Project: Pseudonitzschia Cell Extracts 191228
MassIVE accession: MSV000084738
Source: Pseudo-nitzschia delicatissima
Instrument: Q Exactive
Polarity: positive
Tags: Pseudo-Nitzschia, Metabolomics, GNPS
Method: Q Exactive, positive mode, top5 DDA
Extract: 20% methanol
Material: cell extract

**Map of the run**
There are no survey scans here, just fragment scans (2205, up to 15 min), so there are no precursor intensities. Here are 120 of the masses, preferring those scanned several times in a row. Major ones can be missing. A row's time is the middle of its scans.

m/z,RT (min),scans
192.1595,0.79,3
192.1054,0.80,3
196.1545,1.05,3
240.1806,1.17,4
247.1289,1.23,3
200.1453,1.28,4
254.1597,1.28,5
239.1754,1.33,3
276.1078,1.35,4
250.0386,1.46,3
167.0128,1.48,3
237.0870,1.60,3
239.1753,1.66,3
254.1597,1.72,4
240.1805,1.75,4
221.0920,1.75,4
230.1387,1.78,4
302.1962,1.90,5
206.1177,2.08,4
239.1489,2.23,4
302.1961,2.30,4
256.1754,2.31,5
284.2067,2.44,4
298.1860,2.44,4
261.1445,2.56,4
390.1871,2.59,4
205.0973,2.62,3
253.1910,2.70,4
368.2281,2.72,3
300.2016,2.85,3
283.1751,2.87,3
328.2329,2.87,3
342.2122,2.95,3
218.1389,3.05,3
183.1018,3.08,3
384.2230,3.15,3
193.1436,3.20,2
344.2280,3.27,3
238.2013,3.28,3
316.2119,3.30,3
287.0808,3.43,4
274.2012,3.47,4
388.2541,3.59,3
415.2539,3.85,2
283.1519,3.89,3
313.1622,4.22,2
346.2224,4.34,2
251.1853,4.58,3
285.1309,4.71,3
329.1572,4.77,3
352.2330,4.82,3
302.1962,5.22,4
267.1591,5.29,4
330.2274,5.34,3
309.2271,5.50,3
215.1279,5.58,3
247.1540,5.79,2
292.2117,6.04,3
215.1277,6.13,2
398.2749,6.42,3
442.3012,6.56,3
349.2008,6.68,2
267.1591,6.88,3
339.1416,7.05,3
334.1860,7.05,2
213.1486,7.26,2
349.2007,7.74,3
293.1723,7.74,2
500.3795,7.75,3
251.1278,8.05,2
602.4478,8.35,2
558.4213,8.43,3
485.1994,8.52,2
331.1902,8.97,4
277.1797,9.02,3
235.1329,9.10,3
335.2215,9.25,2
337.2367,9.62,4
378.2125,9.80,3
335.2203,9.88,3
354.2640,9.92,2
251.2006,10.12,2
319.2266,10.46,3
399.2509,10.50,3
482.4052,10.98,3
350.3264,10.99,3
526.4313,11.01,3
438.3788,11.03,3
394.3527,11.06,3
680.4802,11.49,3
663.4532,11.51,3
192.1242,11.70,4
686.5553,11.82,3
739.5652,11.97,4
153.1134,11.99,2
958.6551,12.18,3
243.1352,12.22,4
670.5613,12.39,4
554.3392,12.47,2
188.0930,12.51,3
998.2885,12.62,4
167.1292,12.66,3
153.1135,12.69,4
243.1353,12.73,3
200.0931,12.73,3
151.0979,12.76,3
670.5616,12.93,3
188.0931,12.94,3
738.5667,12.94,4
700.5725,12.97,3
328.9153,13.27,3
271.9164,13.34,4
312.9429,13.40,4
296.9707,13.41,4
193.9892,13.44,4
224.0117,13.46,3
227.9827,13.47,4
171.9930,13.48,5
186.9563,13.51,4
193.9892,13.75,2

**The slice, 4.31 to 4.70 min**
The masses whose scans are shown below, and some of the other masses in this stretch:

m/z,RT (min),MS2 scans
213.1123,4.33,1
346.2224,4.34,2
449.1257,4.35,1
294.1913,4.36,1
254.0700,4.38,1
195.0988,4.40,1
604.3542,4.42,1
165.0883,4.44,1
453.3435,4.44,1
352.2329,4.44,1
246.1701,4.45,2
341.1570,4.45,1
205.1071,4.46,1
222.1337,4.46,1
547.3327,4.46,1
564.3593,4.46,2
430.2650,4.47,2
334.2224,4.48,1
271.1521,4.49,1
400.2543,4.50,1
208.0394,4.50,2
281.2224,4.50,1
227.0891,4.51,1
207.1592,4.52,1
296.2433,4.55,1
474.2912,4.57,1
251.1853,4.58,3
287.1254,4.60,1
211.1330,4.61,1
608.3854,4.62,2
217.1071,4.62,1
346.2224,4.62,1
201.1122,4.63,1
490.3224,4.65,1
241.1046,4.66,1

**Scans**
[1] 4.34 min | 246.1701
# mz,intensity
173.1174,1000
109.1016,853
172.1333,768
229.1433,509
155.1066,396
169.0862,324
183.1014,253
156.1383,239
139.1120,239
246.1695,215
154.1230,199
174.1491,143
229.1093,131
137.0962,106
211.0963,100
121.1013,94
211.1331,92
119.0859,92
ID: Ion formula C12H24NO4+; adduct and structure open. Confidence 1.00.
Assigned peaks:
m/z 109.1016 C8H13+
m/z 119.0859 C9H11+
m/z 121.1013 C9H13+
m/z 137.0962 C9H13O+
m/z 139.1120 C9H15O+
m/z 154.1230 C9H16NO+ (loss of C3H8O3)
m/z 155.1066 C9H15O2+ (loss of C3H9NO2)
m/z 156.1383 C9H18NO+ (loss of C3H6O3)
m/z 169.0862 C9H13O3+
m/z 172.1333 C9H18NO2+ (loss of C3H6O2)
m/z 173.1174 C9H17O3+ (loss of C3H7NO)
m/z 174.1491 C9H20NO2+ (loss of C3H4O2)
m/z 183.1014 C10H15O3+
m/z 211.1331 C12H19O3+ (loss of H2O + NH3)
m/z 229.1433 C12H21O4+ (loss of NH3)
m/z 246.1695 C12H24NO4+ (precursor)

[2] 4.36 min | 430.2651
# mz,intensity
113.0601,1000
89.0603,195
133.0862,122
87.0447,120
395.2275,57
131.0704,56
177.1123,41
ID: Likely formula C18H36O10 ([M+NH4]+, ion C18H40NO10+). Confidence 0.94.
Assigned peaks:
m/z 87.0447 C4H7O2+
m/z 89.0603 C4H9O2+
m/z 113.0601 C6H9O2+
m/z 131.0704 C6H11O3+
m/z 133.0862 C6H13O3+
m/z 177.1123 C8H17O4+
m/z 395.2275 C18H35O9+ (loss of H2O + NH3)

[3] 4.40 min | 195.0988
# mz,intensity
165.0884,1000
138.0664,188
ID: Best ion formula, uncertain: C7H11N6O+. Possibly formed in the source. Confidence 0.78.
Assigned peaks:
m/z 138.0664 C6H8N3O+ (loss of CH3N3)
m/z 165.0884 C6H9N6+ (loss of CH2O)

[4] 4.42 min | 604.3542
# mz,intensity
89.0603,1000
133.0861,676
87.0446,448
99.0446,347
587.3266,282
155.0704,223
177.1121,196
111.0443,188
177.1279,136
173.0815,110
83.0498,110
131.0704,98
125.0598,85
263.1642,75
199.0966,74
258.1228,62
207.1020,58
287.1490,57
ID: Likely formula C26H50O14 ([M+NH4]+, ion C26H54NO14+). Confidence 0.95.
Assigned peaks:
m/z 83.0498 C5H7O+
m/z 87.0446 C4H7O2+
m/z 89.0603 C4H9O2+
m/z 99.0446 C5H7O2+
m/z 111.0443 C6H7O2+
m/z 125.0598 C7H9O2+
m/z 131.0704 C6H11O3+
m/z 133.0861 C6H13O3+
m/z 155.0704 C8H11O3+
m/z 173.0815 C8H13O4+
m/z 177.1121 C8H17O4+
m/z 177.1279 C12H17O+
m/z 199.0966 C10H15O4+
m/z 207.1020 C12H15O3+
m/z 263.1642 C16H23O3+
m/z 287.1490 C14H23O6+

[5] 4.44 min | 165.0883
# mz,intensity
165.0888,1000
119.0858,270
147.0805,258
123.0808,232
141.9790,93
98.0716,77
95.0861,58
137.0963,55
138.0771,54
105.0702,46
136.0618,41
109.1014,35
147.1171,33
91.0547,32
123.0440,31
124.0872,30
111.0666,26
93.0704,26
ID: Precursor loses HCN to 138.0771. Small ions: 136.0618 C5H6N5+, 124.0872 C6H10N3+, 123.0808 C8H11O+, 111.0666 C4H7N4+, 109.1014 C8H13+, 98.0716 C4H8N3+, 95.0861 C7H11+, 93.0704 C7H9+, 91.0547 C7H7+. Possible markers: 136.0618 (protonated adenine).

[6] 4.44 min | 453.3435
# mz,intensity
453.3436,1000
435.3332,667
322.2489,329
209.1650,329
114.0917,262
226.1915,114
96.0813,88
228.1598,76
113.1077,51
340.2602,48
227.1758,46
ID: Ion formula C24H45N4O4+; adduct and structure open. Confidence 0.99. Class: Lactams.
Assigned peaks:
m/z 96.0813 C6H10N+
m/z 113.1077 C6H13N2+
m/z 114.0917 C6H12NO+
m/z 209.1650 C12H21N2O+
m/z 226.1915 C12H24N3O+
m/z 227.1758 C12H23N2O2+
m/z 228.1598 C12H22NO3+
m/z 322.2489 C18H32N3O2+
m/z 340.2602 C18H34N3O3+
m/z 435.3332 C24H43N4O3+ (loss of H2O)
m/z 453.3436 C24H45N4O4+ (precursor)

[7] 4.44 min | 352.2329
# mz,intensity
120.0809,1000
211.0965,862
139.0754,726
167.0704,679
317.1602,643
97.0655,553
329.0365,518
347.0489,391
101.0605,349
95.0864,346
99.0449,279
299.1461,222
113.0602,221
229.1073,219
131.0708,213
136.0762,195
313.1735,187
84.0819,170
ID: Best ion formula, uncertain: C16H34NO7+. Confidence 0.60.
Assigned peaks:
m/z 84.0819 C5H10N+
m/z 95.0864 C7H11+
m/z 97.0655 C6H9O+
m/z 99.0449 C5H7O2+
m/z 101.0605 C5H9O2+
m/z 113.0602 C6H9O2+
m/z 120.0809 C8H10N+
m/z 131.0708 C6H11O3+
m/z 136.0762 C8H10NO+
m/z 139.0754 C8H11O2+
m/z 167.0704 C9H11O3+

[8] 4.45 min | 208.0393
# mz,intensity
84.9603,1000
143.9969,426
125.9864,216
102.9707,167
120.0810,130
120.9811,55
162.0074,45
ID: Probably not a sample metabolite as such: calcium adduct ion, CaC7H10N3O2+. Confidence 0.80.

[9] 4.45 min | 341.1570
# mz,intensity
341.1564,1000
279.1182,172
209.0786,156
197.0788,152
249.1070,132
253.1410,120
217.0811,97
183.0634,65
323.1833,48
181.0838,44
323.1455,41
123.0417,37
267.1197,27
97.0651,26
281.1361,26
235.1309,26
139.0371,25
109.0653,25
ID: Best ion formula, uncertain: C15H26NaO7+. This ion alone may not settle the call. Confidence 0.80.
Assigned peaks:
m/z 97.0651 C6H9O+
m/z 109.0653 C7H9O+
m/z 123.0417 C5H8NaO2+
m/z 139.0371 C5H8NaO3+
m/z 181.0838 C8H14NaO3+
m/z 183.0634 C7H12NaO4+
m/z 197.0788 C8H14NaO4+
m/z 209.0786 C9H14NaO4+
m/z 235.1309 C12H20NaO3+
m/z 253.1410 C12H22NaO4+ (loss of C3H4O3)
m/z 281.1361 C13H22NaO5+ (loss of C2H4O2)
m/z 341.1564 C15H26NaO7+ (precursor)

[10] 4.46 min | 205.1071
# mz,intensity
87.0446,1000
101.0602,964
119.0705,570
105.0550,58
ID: Likely formula C9H16O5 ([M+H]+, ion C9H17O5+). Confidence 0.99.
Assigned peaks:
m/z 87.0446 C4H7O2+
m/z 101.0602 C5H9O2+
m/z 105.0550 C4H9O3+
m/z 119.0705 C5H11O3+ (loss of C4H6O2)

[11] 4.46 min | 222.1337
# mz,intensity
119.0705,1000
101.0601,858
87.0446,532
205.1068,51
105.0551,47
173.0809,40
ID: Appears at about the same time as scan 10, and the two masses fit one molecule, C9H16O5, as [M+H]+ there and [M+NH4]+ here. That would make the ion C9H20NO5+.
Assigned peaks:
m/z 87.0446 C4H7O2+
m/z 101.0601 C5H9O2+
m/z 105.0551 C4H9O3+
m/z 119.0705 C5H11O3+
m/z 173.0809 C8H13O4+
m/z 205.1068 C9H17O5+ (loss of NH3)

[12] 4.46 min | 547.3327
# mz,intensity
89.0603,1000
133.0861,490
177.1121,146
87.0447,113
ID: [M+H]+ of C24H50O13, probably dodecaethylene glycol, OCCOCCOCCOCCOCCOCCOCCOCCOCCOCCOCCOCCO. Confidence 0.84. Class: Organooxygen compounds.
Candidates for C24H50O13 [M+H]+, with the chance of each:
dodecaethylene glycol, OCCOCCOCCOCCOCCOCCOCCOCCOCCOCCOCCOCCO (84%)
none of these (16%)
Assigned peaks:
m/z 87.0447 C4H7O2+
m/z 89.0603 C4H9O2+
m/z 133.0861 C6H13O3+
m/z 177.1121 C8H17O4+

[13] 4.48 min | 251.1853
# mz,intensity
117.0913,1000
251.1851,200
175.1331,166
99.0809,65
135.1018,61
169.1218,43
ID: Likely formula C12H26O5 ([M+H]+, ion C12H27O5+). Confidence 0.98. Class: Organooxygen compounds.
Candidates for C12H26O5 [M+H]+, with the chance of each:
Tetrapropylene glycol, CC(O)COC(C)COC(C)COC(C)CO (16%)
3-[3-[3-(3-hydroxypropoxy)propoxy]propoxy]propan-1-ol, OCCCOCCCOCCCOCCCO (7%)
CC(O)COC(C)COCC(C)OCC(C)O (6%)
CC(O)COCC(C)OC(C)COCC(C)O (4%)
none of these (67%)
Assigned peaks:
m/z 99.0809 C6H11O+
m/z 117.0913 C6H13O2+
m/z 135.1018 C6H15O3+
m/z 169.1218 C10H17O2+
m/z 175.1331 C9H19O3+ (loss of C3H8O2)
m/z 251.1851 C12H27O5+ (precursor)

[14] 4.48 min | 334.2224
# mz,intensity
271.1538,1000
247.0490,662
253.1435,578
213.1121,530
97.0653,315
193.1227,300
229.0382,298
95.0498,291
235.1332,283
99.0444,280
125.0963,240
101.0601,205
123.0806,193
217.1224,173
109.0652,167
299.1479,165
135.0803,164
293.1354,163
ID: Best ion formula, uncertain: C16H32NO6+. Confidence 0.59.
Assigned peaks:
m/z 95.0498 C6H7O+
m/z 97.0653 C6H9O+
m/z 99.0444 C5H7O2+
m/z 101.0601 C5H9O2+
m/z 109.0652 C7H9O+
m/z 123.0806 C8H11O+
m/z 125.0963 C8H13O+
m/z 135.0803 C9H11O+
m/z 217.1224 C14H17O2+
m/z 235.1332 C14H19O3+
m/z 253.1435 C14H21O4+
m/z 271.1538 C14H23O5+

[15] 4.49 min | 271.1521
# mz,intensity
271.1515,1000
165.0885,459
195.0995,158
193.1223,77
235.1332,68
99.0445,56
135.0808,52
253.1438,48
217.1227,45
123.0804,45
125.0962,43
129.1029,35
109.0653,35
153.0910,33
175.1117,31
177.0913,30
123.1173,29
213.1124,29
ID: Small ions: 129.1029 C6H13N2O+, 123.0804 C8H11O+. Tentative formulas, best first: C12H24NaO5+ 0.19.

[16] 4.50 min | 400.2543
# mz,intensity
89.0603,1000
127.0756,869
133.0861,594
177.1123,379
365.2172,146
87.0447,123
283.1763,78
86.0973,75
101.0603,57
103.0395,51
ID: Likely formula C17H34O9 ([M+NH4]+, ion C17H38NO9+). Confidence 0.96.
Assigned peaks:
m/z 87.0447 C4H7O2+
m/z 89.0603 C4H9O2+
m/z 101.0603 C5H9O2+
m/z 103.0395 C4H7O3+
m/z 127.0756 C7H11O2+
m/z 133.0861 C6H13O3+
m/z 177.1123 C8H17O4+
m/z 283.1763 C12H27O7+
m/z 365.2172 C17H33O8+ (loss of H2O + NH3)

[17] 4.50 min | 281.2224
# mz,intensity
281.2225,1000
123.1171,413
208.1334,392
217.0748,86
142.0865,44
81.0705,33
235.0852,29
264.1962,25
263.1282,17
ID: Likely formula C16H28N2O2 ([M+H]+, ion C16H29N2O2+). Confidence 0.94.
Candidates for C16H28N2O2 [M+H]+, with the chance of each:
CC(C)C1CC(=O)N(C2CC(C)(C)NC(C)(C)C2)C1=O (23%)
CCCC1CC(=O)N(C2CC(C)(C)NC(C)(C)C2)C1=O (8%)
none of these (69%)
Assigned peaks:
m/z 81.0705 C6H9+
m/z 123.1171 C9H15+
m/z 142.0865 C7H12NO2+
m/z 208.1334 C12H18NO2+ (loss of C4H11N)
m/z 264.1962 C16H26NO2+ (loss of NH3)
m/z 281.2225 C16H29N2O2+ (precursor)

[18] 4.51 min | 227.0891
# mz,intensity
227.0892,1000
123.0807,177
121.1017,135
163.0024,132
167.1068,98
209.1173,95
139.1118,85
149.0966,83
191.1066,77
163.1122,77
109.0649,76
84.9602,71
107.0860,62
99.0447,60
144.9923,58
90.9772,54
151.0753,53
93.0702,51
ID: Elutes with scan 10, and the two masses fit one molecule, C9H16O5, as [M+H]+ there and [M+Na]+ here. The ion is then C9H16NaO5+.
Assigned peaks:
m/z 93.0702 C7H9+
m/z 99.0447 C5H7O2+
m/z 107.0860 C8H11+
m/z 109.0649 C7H9O+
m/z 123.0807 C8H11O+
m/z 151.0753 C9H11O2+
m/z 227.0892 C9H16NaO5+ (precursor)

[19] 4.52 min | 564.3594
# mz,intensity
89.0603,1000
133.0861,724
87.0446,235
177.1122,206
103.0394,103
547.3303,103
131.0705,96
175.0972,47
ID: Appears at about the same time as scan 12, and together they fit one molecule, C24H50O13, as [M+H]+ there and [M+NH4]+ here. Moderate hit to dodecaethylene glycol, OCCOCCOCCOCCOCCOCCOCCOCCOCCOCCOCCOCCO; C24H50O13 as [M+NH4]+. The formula is firmer than the structure.
Assigned peaks:
m/z 87.0446 C4H7O2+
m/z 89.0603 C4H9O2+
m/z 131.0705 C6H11O3+
m/z 133.0861 C6H13O3+
m/z 175.0972 C8H15O4+
m/z 177.1122 C8H17O4+

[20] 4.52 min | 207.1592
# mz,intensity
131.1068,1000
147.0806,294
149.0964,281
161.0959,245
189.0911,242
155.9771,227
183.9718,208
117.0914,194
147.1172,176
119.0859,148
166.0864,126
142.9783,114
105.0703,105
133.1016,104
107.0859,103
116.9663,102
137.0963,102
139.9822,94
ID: Likely formula C10H22O4 ([M+H]+, ion C10H23O4+).

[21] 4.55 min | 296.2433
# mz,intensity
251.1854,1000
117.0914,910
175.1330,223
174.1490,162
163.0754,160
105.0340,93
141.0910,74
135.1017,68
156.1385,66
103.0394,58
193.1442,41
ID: [M+NH4]+ of C14H30O5; best candidate, uncertain: CCOCC(C)OCC(C)OCC(C)OCC(C)O. Confidence 0.61. Class: Organooxygen compounds.
Candidates for C14H30O5 [M+NH4]+, with the chance of each:
CCOCC(C)OCC(C)OCC(C)OCC(C)O (61%)
2-[2-[2-(2-ethoxypropoxy)propoxy]propoxy]propan-1-ol, CCOC(C)COC(C)COC(C)COC(C)CO (6%)
none of these (33%)
Assigned peaks:
m/z 103.0394 C4H7O3+
m/z 117.0914 C6H13O2+
m/z 135.1017 C6H15O3+
m/z 141.0910 C8H13O2+
m/z 156.1385 C9H18NO+
m/z 193.1442 C9H21O4+
m/z 251.1854 C12H27O5+ (loss of C2H7N)

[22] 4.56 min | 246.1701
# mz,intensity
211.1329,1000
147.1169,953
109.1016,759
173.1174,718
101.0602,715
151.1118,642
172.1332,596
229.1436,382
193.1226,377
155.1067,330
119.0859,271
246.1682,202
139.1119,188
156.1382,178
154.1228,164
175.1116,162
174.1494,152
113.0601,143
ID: Ion formula C12H24NO4+; adduct and structure open. Confidence 1.00.
Assigned peaks:
m/z 101.0602 C5H9O2+
m/z 109.1016 C8H13+
m/z 113.0601 C6H9O2+
m/z 119.0859 C9H11+
m/z 139.1119 C9H15O+
m/z 147.1169 C11H15+
m/z 151.1118 C10H15O+
m/z 154.1228 C9H16NO+ (loss of C3H8O3)
m/z 155.1067 C9H15O2+ (loss of C3H9NO2)
m/z 156.1382 C9H18NO+ (loss of C3H6O3)
m/z 172.1332 C9H18NO2+ (loss of C3H6O2)
m/z 173.1174 C9H17O3+ (loss of C3H7NO)
m/z 174.1494 C9H20NO2+ (loss of C3H4O2)
m/z 175.1116 C12H15O+
m/z 193.1226 C12H17O2+ (loss of 2 H2O + NH3)
m/z 211.1329 C12H19O3+ (loss of H2O + NH3)
m/z 229.1436 C12H21O4+ (loss of NH3)
m/z 246.1682 C12H24NO4+ (precursor)

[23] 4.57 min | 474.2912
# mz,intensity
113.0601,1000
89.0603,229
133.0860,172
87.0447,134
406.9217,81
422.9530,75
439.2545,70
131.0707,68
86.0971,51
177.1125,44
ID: Likely formula C20H40O11 ([M+NH4]+, ion C20H44NO11+). Confidence 0.86.
Assigned peaks:
m/z 87.0447 C4H7O2+
m/z 89.0603 C4H9O2+
m/z 113.0601 C6H9O2+
m/z 131.0707 C6H11O3+
m/z 133.0860 C6H13O3+
m/z 177.1125 C8H17O4+
m/z 439.2545 C20H39O10+ (loss of H2O + NH3)

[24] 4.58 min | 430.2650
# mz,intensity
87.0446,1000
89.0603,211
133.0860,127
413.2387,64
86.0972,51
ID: Ion formula C18H40NO10+; adduct and structure open. Confidence 1.00.
Assigned peaks:
m/z 87.0446 C4H7O2+
m/z 89.0603 C4H9O2+
m/z 133.0860 C6H13O3+
m/z 413.2387 C18H37O10+ (loss of NH3)

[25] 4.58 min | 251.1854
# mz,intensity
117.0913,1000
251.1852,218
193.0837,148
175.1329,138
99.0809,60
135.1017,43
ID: Ion formula C12H27O5+; adduct and structure open. Confidence 1.00. Class: Organooxygen compounds.
Assigned peaks:
m/z 99.0809 C6H11O+
m/z 117.0913 C6H13O2+
m/z 135.1017 C6H15O3+
m/z 175.1329 C9H19O3+ (loss of C3H8O2)
m/z 251.1852 C12H27O5+ (precursor)

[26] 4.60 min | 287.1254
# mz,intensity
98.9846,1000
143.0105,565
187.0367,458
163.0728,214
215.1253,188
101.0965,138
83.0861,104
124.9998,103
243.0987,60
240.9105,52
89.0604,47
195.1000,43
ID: Likely formula C10H23O7P ([M+H]+, ion C10H24O7P+). Confidence 0.85. Class: Organic phosphoric acids and derivatives.
Candidates for C10H23O7P [M+H]+, with the chance of each:
O=P(OCCO)(OCCO)OCCCCCCO (in silico) (6%)
CCCCOCCOP(=O)(OCCO)OCCO (in silico) (5%)
none of these (89%)
Assigned peaks:
m/z 83.0861 C6H11+
m/z 89.0604 C4H9O2+
m/z 98.9846 H4O4P+
m/z 101.0965 C6H13O+
m/z 124.9998 C2H6O4P+
m/z 143.0105 C2H8O5P+
m/z 187.0367 C4H12O6P+

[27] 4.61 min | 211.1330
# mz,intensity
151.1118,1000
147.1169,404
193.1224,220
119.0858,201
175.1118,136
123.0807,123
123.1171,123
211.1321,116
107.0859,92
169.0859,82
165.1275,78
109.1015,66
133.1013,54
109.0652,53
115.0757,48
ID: Ion formula C12H19O3+; adduct and structure open. Confidence 1.00.
Assigned peaks:
m/z 107.0859 C8H11+
m/z 109.0652 C7H9O+
m/z 109.1015 C8H13+
m/z 115.0757 C6H11O2+ (loss of C6H8O)
m/z 119.0858 C9H11+ (loss of C3H8O3)
m/z 123.0807 C8H11O+ (loss of C4H8O2)
m/z 123.1171 C9H15+ (loss of C3H4O3)
m/z 133.1013 C10H13+ (loss of C2H6O3)
m/z 147.1169 C11H15+ (loss of CH2O2 + H2O)
m/z 151.1118 C10H15O+ (loss of C2H4O2)
m/z 165.1275 C11H17O+ (loss of CH2O2)
m/z 169.0859 C9H13O3+ (loss of C3H6)
m/z 175.1118 C12H15O+ (loss of 2 H2O)
m/z 193.1224 C12H17O2+ (loss of H2O)
m/z 211.1321 C12H19O3+ (precursor)

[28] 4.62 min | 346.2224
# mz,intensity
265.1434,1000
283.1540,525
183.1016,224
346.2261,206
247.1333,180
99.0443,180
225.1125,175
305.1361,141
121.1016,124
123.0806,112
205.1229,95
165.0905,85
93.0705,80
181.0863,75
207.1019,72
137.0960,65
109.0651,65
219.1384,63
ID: Likely formula C17H28O6 ([M+NH4]+, ion C17H32NO6+). Confidence 0.94.
Assigned peaks:
m/z 93.0705 C7H9+
m/z 99.0443 C5H7O2+
m/z 109.0651 C7H9O+
m/z 121.1016 C9H13+
m/z 123.0806 C8H11O+
m/z 137.0960 C9H13O+
m/z 165.0905 C10H13O2+
m/z 181.0863 C10H13O3+
m/z 183.1016 C10H15O3+
m/z 219.1384 C14H19O2+
m/z 247.1333 C15H19O3+
m/z 265.1434 C15H21O4+
m/z 283.1540 C15H23O5+
m/z 346.2261 C17H32NO6+ (precursor)

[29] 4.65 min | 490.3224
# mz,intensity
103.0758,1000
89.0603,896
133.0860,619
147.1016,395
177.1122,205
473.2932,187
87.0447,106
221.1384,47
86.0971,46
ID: [M+NH4]+ of C21H44O11, probably COCCOCCOCCOCCOCCOCCOCCOCCOCCOCCO. Confidence 0.75. Class: Organooxygen compounds.
Candidates for C21H44O11 [M+NH4]+, with the chance of each:
COCCOCCOCCOCCOCCOCCOCCOCCOCCOCCO (75%)
none of these (25%)
Assigned peaks:
m/z 87.0447 C4H7O2+
m/z 89.0603 C4H9O2+
m/z 103.0758 C5H11O2+
m/z 133.0860 C6H13O3+
m/z 147.1016 C7H15O3+
m/z 177.1122 C8H17O4+
m/z 221.1384 C10H21O5+

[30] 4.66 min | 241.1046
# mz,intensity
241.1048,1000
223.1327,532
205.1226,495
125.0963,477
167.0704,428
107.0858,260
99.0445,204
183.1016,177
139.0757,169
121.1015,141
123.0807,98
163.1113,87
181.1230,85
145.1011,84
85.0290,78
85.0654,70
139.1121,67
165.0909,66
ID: Small ions: 139.1121 C9H15O+, 125.0963 C8H13O+, 99.0445 C5H7O2+, 85.0654 C5H9O+, 85.0290 C4H5O2+.

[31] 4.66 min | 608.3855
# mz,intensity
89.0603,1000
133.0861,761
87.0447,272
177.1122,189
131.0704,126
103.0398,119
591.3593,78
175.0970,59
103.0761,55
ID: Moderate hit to HO-PEG13-OH, OCCOCCOCCOCCOCCOCCOCCOCCOCCOCCOCCOCCOCCO; C26H54O14 as [M+NH4]+. The formula is firmer than the structure.
Assigned peaks:
m/z 87.0447 C4H7O2+
m/z 89.0603 C4H9O2+
m/z 133.0861 C6H13O3+
m/z 177.1122 C8H17O4+

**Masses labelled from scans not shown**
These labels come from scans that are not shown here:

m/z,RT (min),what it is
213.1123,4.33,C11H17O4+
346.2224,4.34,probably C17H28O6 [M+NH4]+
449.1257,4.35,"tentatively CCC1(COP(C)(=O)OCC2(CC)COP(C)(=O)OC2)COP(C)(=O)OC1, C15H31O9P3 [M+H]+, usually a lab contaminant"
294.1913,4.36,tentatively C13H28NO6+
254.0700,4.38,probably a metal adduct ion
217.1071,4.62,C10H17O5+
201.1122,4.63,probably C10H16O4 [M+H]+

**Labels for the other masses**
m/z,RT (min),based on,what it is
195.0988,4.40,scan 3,tentatively C7H11N6O+
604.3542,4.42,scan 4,"probably C26H50O14 [M+NH4]+, in a PEG-type series, so probably a contaminant"
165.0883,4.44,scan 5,not assigned
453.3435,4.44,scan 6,C24H45N4O4+
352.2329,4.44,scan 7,tentatively C16H34NO7+
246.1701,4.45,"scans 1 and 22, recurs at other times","C12H24NO4+ (perhaps background, or a peak's tail)"
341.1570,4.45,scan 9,tentatively C15H26NaO7+
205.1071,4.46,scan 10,probably C9H16O5 [M+H]+
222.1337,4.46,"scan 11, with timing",probably [M+NH4]+ of the molecule that gives 205.1071 (C9H16O5)
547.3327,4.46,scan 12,"likely dodecaethylene glycol, C24H50O13 [M+H]+, usually a lab contaminant"
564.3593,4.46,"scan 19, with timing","probably [M+NH4]+ of the molecule that gives 547.3327 (likely dodecaethylene glycol), usually a lab contaminant"
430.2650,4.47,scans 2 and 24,"probably C18H36O10 [M+NH4]+, in a PEG-type series, so probably a contaminant"
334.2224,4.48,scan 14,tentatively C16H32NO6+
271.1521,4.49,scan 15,not assigned
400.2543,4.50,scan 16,probably C17H34O9 [M+NH4]+
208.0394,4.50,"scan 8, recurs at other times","probably a calcium adduct ion (perhaps background, or a peak's tail)"
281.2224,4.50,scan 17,probably C16H28N2O2 [M+H]+
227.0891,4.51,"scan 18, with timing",probably [M+Na]+ of the molecule that gives 205.1071 (C9H16O5)
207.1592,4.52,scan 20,probably C10H22O4 [M+H]+
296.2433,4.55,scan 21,"tentatively CCOCC(C)OCC(C)OCC(C)OCC(C)O, C14H30O5 [M+NH4]+, usually a lab contaminant"
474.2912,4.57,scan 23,"probably C20H40O11 [M+NH4]+, in a PEG-type series, so probably a contaminant"
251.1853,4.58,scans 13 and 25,probably C12H26O5 [M+H]+
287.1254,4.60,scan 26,probably C10H23O7P [M+H]+
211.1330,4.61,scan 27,C12H19O3+
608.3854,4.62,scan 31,"tentatively HO-PEG13-OH or an isomer, C26H54O14 [M+NH4]+, usually a lab contaminant"
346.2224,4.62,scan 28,probably C17H28O6 [M+NH4]+
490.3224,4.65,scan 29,"likely COCCOCCOCCOCCOCCOCCOCCOCCOCCOCCO, C21H44O11 [M+NH4]+, usually a lab contaminant"
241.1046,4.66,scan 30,not assigned

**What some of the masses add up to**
- At 4.46 min, 3 masses probably come from one molecule, C9H16O5: 205.1071 [M+H]+, 227.0891 [M+Na]+ and 222.1337 [M+NH4]+.
- At 4.46 min, 2 masses probably come from one molecule, likely dodecaethylene glycol (C24H50O13), usually a lab contaminant: 547.3327 [M+H]+ and 564.3593 [M+NH4]+.